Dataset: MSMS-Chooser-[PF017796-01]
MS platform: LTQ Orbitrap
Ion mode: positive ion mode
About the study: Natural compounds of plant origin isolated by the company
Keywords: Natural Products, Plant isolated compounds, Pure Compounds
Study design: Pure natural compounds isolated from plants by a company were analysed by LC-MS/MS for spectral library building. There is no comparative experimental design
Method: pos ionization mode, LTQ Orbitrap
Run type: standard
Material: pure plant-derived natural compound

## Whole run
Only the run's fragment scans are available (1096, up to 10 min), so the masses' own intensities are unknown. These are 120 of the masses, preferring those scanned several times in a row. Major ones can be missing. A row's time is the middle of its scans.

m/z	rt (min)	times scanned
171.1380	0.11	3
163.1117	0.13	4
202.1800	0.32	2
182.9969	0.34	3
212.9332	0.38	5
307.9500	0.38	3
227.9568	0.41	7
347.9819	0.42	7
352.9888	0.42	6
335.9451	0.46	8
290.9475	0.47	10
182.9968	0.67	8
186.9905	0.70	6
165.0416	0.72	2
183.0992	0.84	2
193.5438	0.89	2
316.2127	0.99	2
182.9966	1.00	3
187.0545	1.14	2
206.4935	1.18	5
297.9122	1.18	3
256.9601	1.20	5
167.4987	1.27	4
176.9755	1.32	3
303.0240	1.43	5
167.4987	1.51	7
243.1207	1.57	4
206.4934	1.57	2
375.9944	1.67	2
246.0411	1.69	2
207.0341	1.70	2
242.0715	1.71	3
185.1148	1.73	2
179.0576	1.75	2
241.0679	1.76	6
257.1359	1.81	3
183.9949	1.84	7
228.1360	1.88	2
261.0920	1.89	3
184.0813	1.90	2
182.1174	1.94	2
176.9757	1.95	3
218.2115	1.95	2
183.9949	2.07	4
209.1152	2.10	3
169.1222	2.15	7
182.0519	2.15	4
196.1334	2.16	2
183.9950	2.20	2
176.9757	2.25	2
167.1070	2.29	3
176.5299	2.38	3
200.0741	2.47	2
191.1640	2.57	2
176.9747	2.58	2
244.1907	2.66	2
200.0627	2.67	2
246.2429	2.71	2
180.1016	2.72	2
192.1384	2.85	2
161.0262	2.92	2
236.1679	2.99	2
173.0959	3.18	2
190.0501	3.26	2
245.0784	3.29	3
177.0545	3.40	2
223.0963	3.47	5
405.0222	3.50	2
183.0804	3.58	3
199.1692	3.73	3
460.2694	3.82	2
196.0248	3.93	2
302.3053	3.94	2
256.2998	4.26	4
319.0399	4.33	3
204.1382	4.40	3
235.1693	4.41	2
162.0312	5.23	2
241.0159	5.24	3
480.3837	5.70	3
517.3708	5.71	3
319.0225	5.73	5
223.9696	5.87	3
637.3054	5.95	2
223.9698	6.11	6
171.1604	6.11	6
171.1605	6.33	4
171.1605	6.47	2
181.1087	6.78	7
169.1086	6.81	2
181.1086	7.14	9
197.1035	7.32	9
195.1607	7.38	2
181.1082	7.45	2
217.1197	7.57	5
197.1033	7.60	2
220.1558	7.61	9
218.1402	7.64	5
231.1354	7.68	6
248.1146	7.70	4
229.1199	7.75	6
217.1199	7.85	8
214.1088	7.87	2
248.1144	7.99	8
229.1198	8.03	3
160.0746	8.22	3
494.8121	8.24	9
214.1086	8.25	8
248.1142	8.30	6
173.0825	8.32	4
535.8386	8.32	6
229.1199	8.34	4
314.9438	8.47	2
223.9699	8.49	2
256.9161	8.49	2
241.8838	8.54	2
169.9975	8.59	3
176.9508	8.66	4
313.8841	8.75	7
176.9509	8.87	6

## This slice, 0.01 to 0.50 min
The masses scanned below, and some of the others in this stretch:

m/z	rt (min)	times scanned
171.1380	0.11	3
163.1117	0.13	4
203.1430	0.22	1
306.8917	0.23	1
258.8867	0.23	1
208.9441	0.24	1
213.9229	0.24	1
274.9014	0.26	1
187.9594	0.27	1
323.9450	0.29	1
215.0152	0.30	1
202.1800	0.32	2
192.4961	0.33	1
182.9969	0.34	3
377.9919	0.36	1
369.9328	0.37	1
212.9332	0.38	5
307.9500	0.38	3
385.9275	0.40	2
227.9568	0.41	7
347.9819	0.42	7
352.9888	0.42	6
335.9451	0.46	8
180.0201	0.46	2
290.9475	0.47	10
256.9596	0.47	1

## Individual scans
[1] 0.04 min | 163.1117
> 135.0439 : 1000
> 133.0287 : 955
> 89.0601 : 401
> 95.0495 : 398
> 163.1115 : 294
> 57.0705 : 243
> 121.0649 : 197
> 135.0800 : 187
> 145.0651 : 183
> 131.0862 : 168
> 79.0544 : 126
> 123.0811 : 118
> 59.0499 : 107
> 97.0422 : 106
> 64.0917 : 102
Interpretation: Tentative composition C11H15O+. The call may need more than this one scan.

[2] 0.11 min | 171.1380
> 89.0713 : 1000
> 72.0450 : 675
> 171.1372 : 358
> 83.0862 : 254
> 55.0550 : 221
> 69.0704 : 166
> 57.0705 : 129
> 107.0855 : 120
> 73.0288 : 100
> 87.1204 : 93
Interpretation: Ion C10H19O2+, likely [M+H]+ of C10H18O2; structure open.

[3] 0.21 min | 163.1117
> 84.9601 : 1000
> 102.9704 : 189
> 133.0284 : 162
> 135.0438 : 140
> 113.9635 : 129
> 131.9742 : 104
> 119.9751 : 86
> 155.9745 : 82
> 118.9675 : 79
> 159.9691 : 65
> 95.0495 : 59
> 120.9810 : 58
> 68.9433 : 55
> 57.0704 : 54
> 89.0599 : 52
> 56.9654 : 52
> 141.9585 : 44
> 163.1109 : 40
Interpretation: Tentative composition C11H15O+. The call may need more than this one scan. Much of the strong signal is not assigned to this ion.

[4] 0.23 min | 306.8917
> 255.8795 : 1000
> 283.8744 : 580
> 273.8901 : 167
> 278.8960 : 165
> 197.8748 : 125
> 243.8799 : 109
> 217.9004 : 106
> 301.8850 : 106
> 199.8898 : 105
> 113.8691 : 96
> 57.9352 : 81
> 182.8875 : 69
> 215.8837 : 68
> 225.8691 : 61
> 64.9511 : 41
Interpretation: Likely inorganic or metal-containing ion. (p = 0.80)

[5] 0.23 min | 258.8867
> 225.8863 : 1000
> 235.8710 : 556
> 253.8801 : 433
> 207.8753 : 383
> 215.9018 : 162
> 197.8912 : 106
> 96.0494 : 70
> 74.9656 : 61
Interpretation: Likely inorganic or metal-containing ion. (p = 0.80)

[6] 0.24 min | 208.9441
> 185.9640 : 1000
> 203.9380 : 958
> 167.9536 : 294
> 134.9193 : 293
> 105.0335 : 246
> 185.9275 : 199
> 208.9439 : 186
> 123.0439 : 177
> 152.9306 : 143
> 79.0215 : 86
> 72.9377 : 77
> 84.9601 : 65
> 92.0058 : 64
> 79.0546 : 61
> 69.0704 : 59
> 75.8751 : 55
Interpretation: Likely inorganic or metal-containing ion. (p = 0.80)

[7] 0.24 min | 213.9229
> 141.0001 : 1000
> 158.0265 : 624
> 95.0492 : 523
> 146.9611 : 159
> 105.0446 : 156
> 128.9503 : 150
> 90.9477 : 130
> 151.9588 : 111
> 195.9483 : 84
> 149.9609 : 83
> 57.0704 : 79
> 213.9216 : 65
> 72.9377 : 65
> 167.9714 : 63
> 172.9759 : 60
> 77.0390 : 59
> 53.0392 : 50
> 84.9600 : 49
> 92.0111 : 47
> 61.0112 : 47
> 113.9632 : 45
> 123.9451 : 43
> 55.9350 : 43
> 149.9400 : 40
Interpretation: No confident match or formula.

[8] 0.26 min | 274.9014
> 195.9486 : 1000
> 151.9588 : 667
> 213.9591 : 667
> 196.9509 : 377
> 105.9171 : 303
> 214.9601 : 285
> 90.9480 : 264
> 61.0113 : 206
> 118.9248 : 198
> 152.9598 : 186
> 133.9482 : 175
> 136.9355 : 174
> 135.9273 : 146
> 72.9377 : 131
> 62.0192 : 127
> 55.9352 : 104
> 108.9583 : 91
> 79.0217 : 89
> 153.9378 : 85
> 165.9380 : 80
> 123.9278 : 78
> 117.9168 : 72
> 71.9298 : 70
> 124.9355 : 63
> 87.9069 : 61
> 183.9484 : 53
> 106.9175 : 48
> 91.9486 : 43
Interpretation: Likely inorganic or metal-containing ion. (p = 0.80)

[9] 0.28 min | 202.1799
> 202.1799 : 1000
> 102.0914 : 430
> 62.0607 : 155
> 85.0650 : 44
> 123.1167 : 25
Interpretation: 4-Hydroxy-1-(2-hydroxyethyl)-2,2,6,6-tetramethylpiperidine, C11H23NO2, [M+H]+, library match (level 2). SMILES C1(C)(C)CC(O)CC(C)(C)N1CCO.
Peak formulas, by exact mass:
  62.0607 C2H8NO+ (loss of C9H16O)
  85.0650 C5H9O+ (loss of C6H15NO)
  102.0914 C5H12NO+ (loss of C6H12O)
  123.1167 C9H15+
  202.1799 C11H24NO2+ precursor

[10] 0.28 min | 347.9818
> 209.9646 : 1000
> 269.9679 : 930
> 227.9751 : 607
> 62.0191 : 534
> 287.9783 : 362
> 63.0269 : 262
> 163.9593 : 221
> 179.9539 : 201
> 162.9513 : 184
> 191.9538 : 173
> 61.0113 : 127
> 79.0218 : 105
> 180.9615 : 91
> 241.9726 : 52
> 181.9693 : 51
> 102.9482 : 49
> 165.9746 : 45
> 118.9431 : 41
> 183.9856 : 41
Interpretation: Likely inorganic or metal-containing ion. (p = 0.80)

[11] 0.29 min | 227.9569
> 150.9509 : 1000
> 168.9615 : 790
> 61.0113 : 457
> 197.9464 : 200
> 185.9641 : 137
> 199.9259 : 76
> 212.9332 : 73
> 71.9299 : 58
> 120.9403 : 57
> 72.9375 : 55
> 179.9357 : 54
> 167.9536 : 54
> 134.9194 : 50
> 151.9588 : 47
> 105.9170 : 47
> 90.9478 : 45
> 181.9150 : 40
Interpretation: Likely inorganic or metal-containing ion. (p = 0.80)

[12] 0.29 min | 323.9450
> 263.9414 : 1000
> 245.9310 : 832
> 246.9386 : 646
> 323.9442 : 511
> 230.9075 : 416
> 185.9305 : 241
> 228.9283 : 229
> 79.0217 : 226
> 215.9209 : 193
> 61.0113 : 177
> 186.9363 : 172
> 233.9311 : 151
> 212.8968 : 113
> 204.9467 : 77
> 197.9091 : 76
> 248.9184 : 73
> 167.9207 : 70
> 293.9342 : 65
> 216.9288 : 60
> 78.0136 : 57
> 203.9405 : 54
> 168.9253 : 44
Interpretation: Likely inorganic or metal-containing ion. (p = 0.80)

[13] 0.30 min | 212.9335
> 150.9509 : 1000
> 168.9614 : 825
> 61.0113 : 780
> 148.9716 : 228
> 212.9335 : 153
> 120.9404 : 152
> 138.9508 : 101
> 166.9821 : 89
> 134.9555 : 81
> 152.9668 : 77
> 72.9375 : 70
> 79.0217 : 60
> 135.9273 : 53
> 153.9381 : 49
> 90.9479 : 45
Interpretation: Likely inorganic or metal-containing ion. (p = 0.80)

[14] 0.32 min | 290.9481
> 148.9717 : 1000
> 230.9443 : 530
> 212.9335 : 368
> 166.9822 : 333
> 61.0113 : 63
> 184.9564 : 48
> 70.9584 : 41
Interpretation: Likely inorganic or metal-containing ion. (p = 0.80)

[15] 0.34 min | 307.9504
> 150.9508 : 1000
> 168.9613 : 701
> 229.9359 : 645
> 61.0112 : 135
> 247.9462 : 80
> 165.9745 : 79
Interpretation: Likely inorganic or metal-containing ion. (p = 0.80)

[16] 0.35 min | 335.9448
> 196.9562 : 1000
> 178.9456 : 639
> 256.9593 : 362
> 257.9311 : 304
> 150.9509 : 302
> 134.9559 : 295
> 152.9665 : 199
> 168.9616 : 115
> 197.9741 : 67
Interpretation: Likely inorganic or metal-containing ion. (p = 0.80)

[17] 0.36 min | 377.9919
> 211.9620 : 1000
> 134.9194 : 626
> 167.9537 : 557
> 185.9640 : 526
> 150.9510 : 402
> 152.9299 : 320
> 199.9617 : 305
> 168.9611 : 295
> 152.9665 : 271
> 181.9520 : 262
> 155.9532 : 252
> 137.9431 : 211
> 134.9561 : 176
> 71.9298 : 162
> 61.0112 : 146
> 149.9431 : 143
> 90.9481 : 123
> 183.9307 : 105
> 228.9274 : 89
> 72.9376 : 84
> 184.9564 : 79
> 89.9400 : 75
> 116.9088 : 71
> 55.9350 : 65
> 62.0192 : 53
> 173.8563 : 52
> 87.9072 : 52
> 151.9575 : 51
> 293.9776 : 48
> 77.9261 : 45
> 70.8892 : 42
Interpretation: Likely inorganic or metal-containing ion. (p = 0.65)

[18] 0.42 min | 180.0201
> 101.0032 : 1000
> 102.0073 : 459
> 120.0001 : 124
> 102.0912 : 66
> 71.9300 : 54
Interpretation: Tentative composition C5H7N3NaOS+.

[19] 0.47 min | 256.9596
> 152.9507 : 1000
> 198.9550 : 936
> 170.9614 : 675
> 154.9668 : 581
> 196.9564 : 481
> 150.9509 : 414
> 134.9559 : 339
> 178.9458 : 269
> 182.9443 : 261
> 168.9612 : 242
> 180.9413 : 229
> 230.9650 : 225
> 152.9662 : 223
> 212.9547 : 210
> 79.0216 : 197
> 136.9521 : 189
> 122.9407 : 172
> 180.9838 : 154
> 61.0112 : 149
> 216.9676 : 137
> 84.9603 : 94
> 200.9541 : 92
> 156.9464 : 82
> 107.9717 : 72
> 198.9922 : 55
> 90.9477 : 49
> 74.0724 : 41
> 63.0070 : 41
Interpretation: Likely inorganic or metal-containing ion. (p = 0.80)

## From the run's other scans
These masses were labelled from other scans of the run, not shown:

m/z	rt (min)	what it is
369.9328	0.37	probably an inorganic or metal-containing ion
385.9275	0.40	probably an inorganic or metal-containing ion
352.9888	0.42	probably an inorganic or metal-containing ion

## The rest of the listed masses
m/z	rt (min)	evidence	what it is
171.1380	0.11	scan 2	probably C10H18O2 [M+H]+
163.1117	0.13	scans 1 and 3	tentatively C11H15O+
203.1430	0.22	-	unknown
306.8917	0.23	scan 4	probably an inorganic or metal-containing ion
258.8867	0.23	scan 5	probably an inorganic or metal-containing ion
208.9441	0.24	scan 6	probably an inorganic or metal-containing ion
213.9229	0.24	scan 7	unknown
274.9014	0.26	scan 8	probably an inorganic or metal-containing ion
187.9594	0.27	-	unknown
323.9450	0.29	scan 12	probably an inorganic or metal-containing ion
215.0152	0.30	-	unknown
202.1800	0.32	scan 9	putatively 4-Hydroxy-1-(2-hydroxyethyl)-2,2,6,6-tetramethylpiperidine, C11H23NO2 [M+H]+, usually a lab contaminant
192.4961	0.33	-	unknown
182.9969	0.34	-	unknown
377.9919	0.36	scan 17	probably an inorganic or metal-containing ion
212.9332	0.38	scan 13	probably an inorganic or metal-containing ion
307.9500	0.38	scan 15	probably an inorganic or metal-containing ion
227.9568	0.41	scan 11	probably an inorganic or metal-containing ion
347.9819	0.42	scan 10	probably an inorganic or metal-containing ion
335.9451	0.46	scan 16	probably an inorganic or metal-containing ion
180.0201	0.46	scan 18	tentatively C5H7N3NaOS+
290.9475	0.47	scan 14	probably an inorganic or metal-containing ion
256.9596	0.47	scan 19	probably an inorganic or metal-containing ion